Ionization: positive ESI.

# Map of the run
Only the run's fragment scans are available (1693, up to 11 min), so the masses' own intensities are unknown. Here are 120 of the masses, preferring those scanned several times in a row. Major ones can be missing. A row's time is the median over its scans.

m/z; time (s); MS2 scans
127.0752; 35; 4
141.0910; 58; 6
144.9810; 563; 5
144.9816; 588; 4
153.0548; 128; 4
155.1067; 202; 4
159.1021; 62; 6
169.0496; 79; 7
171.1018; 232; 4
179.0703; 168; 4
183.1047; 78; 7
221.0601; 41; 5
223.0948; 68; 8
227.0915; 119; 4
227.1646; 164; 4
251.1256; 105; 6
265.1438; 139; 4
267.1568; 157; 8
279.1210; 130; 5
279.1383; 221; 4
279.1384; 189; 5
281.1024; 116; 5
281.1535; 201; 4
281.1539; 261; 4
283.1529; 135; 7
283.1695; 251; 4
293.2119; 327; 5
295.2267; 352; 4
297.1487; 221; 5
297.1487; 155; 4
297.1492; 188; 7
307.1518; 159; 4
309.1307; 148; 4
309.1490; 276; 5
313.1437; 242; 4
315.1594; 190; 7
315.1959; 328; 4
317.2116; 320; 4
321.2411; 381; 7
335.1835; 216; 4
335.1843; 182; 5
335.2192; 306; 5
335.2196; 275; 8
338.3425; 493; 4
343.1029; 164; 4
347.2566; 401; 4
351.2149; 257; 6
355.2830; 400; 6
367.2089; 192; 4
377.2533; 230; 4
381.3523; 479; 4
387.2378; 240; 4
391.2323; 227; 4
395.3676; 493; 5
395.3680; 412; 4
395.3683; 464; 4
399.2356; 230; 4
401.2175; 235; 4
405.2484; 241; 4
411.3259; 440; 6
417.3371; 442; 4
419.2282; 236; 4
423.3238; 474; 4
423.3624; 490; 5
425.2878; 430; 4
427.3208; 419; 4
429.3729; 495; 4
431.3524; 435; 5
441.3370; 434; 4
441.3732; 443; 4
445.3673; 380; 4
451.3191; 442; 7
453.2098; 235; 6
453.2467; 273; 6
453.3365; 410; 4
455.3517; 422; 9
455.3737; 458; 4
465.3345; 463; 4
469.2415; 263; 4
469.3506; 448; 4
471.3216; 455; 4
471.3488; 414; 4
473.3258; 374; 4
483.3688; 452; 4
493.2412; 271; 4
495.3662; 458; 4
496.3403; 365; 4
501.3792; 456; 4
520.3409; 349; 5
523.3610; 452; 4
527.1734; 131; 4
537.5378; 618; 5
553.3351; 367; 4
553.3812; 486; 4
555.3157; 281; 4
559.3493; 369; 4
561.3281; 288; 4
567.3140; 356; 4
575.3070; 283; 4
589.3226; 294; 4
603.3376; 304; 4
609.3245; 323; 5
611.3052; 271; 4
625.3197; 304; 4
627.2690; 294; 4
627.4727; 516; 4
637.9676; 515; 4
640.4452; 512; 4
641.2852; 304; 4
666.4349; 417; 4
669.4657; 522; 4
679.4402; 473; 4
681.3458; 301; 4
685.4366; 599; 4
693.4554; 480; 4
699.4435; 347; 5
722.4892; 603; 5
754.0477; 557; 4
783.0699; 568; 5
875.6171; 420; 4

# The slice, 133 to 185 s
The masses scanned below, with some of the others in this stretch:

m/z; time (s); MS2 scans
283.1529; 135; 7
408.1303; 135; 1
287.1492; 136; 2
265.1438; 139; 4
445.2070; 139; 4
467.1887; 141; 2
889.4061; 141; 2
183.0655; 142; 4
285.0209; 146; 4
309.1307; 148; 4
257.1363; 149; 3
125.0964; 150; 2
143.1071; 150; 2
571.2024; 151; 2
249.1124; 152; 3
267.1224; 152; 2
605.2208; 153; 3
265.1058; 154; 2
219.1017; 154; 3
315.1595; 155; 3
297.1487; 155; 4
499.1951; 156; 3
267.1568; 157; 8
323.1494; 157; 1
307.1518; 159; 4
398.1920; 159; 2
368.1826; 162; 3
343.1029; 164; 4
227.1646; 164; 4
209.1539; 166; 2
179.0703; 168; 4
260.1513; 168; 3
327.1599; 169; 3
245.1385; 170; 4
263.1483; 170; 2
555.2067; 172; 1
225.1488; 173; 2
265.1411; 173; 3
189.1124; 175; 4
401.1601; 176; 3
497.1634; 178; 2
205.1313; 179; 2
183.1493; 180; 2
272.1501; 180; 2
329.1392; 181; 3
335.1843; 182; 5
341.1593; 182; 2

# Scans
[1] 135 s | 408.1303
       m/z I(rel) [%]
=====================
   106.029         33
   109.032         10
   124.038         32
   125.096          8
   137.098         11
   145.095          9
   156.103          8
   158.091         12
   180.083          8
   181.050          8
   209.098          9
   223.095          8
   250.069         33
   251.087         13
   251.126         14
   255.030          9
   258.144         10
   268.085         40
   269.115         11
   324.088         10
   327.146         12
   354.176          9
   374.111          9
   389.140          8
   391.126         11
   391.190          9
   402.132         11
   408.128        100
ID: Tentative composition C19H22NO9+. This scan alone may not settle the call.

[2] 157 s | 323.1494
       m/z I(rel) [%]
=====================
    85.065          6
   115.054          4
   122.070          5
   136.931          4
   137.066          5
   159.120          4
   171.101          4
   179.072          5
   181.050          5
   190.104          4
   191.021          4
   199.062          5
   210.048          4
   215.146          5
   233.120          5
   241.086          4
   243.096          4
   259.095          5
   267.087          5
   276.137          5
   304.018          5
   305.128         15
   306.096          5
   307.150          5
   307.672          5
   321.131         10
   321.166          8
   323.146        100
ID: Losses from the precursor: C4H8 to 267.087. Low-mass fragments fit 115.054 C9H7+, 85.065 C5H9O+.

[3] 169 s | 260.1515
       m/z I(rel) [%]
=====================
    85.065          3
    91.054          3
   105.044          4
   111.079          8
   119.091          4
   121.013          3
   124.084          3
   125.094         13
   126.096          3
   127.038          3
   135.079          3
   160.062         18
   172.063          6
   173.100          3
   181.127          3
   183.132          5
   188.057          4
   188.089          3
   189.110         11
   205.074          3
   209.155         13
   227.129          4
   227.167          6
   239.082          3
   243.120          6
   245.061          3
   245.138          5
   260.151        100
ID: Tentative composition C13H18N5O+. This scan alone may not settle the call.

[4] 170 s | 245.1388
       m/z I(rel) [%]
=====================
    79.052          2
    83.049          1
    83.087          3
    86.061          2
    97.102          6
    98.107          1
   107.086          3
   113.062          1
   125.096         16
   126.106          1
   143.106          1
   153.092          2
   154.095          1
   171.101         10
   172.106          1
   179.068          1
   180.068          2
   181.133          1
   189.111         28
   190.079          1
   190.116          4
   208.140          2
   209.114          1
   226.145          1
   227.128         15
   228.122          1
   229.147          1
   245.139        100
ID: Ion formula C12H21O5+; adduct and structure open. Confidence 0.96.
Peak assignments:
97.102: C7H13+
107.086: C8H11+
125.096: C8H13O+
153.092: C9H13O2+ (loss of C3H8O3)
171.101: C9H15O3+ (loss of C3H6O2)
189.111: C9H17O4+ (loss of C3H4O)
227.128: C12H19O4+ (loss of H2O)
245.139: C12H21O5+ (precursor)

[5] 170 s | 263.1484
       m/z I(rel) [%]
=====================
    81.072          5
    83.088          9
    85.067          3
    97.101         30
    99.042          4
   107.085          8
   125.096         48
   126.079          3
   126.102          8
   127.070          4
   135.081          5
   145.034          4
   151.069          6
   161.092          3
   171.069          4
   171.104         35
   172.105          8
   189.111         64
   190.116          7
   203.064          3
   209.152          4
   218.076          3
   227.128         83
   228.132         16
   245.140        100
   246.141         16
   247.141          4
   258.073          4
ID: Tentative composition C12H23O6+. This scan alone may not settle the call. Confidence 0.80.
Peak assignments:
97.101: C7H13+
107.085: C8H11+
125.096: C8H13O+
189.111: C9H17O4+ (loss of C3H6O2)
227.128: C12H19O4+ (loss of 2 H2O)

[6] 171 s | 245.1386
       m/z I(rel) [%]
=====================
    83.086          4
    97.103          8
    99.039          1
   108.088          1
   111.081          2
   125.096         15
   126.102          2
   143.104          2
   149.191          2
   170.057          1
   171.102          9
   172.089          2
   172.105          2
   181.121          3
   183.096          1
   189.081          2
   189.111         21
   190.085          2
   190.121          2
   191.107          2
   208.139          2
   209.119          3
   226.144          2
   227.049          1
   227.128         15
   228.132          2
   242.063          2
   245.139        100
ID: Ion formula C12H21O5+; adduct and structure open. This scan alone may not settle the call. Confidence 0.96.
Peak assignments:
83.086: C6H11+
111.081: C7H11O+
125.096: C8H13O+
171.102: C9H15O3+ (loss of C3H6O2)
189.111: C9H17O4+ (loss of C3H4O)
191.107: C12H15O2+ (loss of 3 H2O)
227.128: C12H19O4+ (loss of H2O)
245.139: C12H21O5+ (precursor)

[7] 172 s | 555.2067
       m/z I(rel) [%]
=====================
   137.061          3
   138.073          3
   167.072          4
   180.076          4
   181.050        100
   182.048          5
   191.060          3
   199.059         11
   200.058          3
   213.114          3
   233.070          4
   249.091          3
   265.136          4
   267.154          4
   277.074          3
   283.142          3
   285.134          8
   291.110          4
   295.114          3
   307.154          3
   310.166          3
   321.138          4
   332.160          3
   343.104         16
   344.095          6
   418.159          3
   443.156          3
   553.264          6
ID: Likely formula C26H34O13 ([M+H]+, ion C26H35O13+). This scan alone may not settle the call. Confidence 0.92.
Peak assignments:
181.050: C9H9O4+
199.059: C9H11O5+

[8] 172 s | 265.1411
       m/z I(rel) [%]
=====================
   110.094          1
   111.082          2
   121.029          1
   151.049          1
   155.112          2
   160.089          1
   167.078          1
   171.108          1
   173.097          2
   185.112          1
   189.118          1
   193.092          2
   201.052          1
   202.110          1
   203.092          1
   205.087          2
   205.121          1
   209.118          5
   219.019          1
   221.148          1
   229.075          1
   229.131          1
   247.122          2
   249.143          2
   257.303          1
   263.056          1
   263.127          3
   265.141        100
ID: Tentative composition C13H22NaO4+. This scan alone may not settle the call.

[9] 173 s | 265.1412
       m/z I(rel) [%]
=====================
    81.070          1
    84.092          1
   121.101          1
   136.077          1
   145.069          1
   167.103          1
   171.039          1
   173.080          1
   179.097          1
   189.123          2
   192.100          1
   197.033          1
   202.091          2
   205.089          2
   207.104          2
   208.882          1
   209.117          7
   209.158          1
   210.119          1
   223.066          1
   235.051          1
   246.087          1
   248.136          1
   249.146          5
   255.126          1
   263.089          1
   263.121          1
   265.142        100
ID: Tentative composition C13H22NaO4+.

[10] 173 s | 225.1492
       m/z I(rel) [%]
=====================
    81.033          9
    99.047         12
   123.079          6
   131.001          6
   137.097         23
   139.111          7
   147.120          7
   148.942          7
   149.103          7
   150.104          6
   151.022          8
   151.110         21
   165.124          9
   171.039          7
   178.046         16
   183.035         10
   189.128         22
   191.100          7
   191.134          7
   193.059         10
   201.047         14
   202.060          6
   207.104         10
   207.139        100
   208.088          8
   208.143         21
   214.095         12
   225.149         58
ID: Tentative composition C13H21O3+.

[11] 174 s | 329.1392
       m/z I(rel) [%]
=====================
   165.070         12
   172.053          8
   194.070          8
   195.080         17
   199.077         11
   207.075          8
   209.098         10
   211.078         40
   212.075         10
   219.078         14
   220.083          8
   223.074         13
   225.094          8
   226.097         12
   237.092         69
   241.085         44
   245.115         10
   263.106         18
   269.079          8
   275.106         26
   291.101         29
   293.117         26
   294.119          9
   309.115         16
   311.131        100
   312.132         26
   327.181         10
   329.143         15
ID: Ion formula C19H21O5+; adduct and structure open. This scan alone may not settle the call.

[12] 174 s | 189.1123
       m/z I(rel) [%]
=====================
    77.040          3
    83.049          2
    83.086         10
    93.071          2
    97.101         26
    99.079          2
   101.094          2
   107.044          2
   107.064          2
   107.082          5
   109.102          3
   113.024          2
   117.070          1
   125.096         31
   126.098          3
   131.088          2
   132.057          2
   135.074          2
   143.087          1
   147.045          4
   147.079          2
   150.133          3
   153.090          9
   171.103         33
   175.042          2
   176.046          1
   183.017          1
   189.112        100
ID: Ion formula C9H17O4+; adduct and structure open. Confidence 0.98. Likely class: Fatty Acyls. This scan alone may not settle the call.
Peak assignments:
83.049: C5H7O+
97.101: C7H13+ (loss of C2H4O4)
125.096: C8H13O+ (loss of CH2O2 + H2O)
153.090: C9H13O2+ (loss of 2 H2O)
189.112: C9H17O4+ (precursor)

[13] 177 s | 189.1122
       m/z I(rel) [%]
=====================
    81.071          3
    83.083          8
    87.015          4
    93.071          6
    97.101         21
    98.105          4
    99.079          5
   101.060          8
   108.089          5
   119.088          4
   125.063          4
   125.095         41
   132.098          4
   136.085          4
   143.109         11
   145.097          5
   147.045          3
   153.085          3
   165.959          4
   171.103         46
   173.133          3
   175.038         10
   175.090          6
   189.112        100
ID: Ion formula C9H17O4+; adduct and structure open. This scan alone may not settle the call.

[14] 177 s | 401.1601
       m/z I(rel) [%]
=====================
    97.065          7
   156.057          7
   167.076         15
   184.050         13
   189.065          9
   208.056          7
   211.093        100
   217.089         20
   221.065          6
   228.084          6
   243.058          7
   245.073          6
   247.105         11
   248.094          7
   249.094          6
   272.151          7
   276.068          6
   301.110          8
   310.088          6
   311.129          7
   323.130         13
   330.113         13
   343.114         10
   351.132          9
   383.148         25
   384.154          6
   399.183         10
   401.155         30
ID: Ion formula C22H25O7+; adduct and structure open. This scan alone may not settle the call. Some main peaks are unassigned, so the spectrum may be mixed.

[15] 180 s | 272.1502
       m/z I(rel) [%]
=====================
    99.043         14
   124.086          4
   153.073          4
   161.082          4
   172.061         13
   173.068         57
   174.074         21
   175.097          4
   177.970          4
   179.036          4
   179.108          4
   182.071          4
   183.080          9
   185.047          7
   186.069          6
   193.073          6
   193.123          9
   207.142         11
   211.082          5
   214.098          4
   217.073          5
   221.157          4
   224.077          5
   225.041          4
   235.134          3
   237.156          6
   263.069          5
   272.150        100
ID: Tentative composition C14H18N5O+.

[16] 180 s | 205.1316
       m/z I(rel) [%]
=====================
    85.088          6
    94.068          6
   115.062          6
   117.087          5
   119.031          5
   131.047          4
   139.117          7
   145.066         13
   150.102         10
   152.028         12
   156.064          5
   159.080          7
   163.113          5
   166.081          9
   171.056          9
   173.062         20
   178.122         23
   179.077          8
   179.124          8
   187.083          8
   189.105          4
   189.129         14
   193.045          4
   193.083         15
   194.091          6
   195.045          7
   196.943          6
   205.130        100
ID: Ion formula C10H18N2NaO+; adduct and structure open. This scan alone may not settle the call.

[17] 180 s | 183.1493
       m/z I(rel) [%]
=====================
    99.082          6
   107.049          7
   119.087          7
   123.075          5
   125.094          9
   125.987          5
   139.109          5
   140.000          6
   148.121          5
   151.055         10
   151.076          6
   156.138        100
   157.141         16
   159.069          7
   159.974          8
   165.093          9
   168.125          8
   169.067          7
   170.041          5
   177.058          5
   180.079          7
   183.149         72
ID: Tentative composition C10H19N2O+. Confidence 0.64.
Peak assignments:
156.138: C9H18NO+ (loss of HCN)
183.149: C10H19N2O+ (precursor)

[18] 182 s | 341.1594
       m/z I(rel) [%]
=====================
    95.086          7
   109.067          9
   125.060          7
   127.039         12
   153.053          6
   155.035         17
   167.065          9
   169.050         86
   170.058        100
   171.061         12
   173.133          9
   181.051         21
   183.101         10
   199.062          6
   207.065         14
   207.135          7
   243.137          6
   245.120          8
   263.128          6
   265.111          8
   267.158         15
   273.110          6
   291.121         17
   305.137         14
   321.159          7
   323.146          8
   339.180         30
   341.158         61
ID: Losses from the precursor: 2 H2O to 305.137, C2H2O3 to 267.158. Low-mass fragments fit 127.039 C6H7O3+, 95.086 C7H11+.

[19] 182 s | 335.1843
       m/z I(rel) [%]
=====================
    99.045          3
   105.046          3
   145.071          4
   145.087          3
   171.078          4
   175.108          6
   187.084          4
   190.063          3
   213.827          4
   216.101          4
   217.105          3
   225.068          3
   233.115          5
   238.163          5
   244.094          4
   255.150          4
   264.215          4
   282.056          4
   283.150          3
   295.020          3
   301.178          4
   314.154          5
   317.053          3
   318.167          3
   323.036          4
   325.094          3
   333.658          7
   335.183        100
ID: Tentative composition C17H28NaO5+. This scan alone may not settle the call.

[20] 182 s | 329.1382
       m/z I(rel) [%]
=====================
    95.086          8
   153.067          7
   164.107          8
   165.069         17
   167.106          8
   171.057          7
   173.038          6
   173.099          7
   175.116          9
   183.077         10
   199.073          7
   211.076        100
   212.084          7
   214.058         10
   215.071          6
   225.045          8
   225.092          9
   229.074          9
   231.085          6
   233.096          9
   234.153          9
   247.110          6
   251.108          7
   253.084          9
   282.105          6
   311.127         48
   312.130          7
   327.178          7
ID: Likely formula C19H20O5 ([M+H]+, ion C19H21O5+). Confidence 0.77.
Peak assignments:
95.086: C7H11+
165.069: C13H9+
167.106: C10H15O2+
211.076: C14H11O2+
225.092: C15H13O2+
233.096: C17H13O+
311.127: C19H19O4+ (loss of H2O)

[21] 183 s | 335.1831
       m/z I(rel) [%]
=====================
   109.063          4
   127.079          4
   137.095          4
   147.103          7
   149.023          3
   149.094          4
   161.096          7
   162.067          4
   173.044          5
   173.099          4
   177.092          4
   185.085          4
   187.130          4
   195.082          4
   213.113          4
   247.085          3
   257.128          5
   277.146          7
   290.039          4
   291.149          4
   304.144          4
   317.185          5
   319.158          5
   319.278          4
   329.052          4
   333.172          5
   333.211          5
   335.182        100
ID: Tentative composition C17H28NaO5+. This scan alone may not settle the call.

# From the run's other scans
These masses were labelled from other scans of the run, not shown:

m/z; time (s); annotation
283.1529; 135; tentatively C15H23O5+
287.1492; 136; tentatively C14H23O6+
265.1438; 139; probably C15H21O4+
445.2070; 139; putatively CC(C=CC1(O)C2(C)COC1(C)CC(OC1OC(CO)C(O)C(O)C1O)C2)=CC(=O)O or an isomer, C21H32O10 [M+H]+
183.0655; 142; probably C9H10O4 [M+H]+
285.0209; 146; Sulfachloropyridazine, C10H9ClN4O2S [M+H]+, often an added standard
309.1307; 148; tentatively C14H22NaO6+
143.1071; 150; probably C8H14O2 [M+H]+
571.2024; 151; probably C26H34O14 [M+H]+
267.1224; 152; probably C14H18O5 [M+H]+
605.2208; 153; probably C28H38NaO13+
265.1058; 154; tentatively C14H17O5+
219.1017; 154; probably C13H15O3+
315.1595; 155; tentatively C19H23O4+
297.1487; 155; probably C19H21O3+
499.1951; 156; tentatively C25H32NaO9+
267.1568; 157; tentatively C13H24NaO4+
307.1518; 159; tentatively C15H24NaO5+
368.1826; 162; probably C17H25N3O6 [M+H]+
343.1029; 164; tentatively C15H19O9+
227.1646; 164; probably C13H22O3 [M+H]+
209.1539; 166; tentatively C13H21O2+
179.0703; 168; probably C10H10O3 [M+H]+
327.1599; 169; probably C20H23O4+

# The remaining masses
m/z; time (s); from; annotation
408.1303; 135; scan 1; tentatively C19H22NO9+
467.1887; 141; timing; probably [M+Na]+ of the molecule that gives 445.2070 (C21H32O10)
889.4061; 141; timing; probably [2M+H]+ of the molecule that gives 445.2070 (C21H32O10)
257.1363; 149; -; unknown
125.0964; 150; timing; probably [M+H-H2O]+ of the molecule that gives 143.1071 (C8H14O2)
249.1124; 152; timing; probably [M+H-H2O]+ of the molecule that gives 267.1224 (C14H18O5)
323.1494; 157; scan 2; unknown
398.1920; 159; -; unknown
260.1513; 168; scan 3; tentatively C13H18N5O+
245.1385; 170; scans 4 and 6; C12H21O5+
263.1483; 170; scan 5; tentatively C12H23O6+
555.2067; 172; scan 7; probably C26H34O13 [M+H]+
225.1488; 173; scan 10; tentatively C13H21O3+
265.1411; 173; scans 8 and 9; tentatively C13H22NaO4+
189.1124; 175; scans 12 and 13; probably C9H17O4+
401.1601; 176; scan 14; probably C22H25O7+ (the spectrum may be mixed)
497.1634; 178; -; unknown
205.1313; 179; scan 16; probably C10H18N2NaO+
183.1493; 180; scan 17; tentatively C10H19N2O+
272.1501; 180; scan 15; tentatively C14H18N5O+
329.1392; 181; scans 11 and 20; probably C19H20O5 [M+H]+
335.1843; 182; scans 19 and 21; tentatively C17H28NaO5+
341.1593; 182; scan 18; unknown

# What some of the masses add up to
- At 139 s, 3 masses probably come from one molecule, putatively CC(C=CC1(O)C2(C)COC1(C)CC(OC1OC(CO)C(O)C(O)C1O)C2)=CC(=O)O or an isomer (C21H32O10): 445.2070 [M+H]+, 467.1887 [M+Na]+ and 889.4061 [2M+H]+.
- At 150 s, 2 masses probably come from one molecule, C8H14O2: 143.1071 [M+H]+ and 125.0964 [M+H-H2O]+.
- At 152 s, 2 masses probably come from one molecule, C14H18O5: 267.1224 [M+H]+ and 249.1124 [M+H-H2O]+.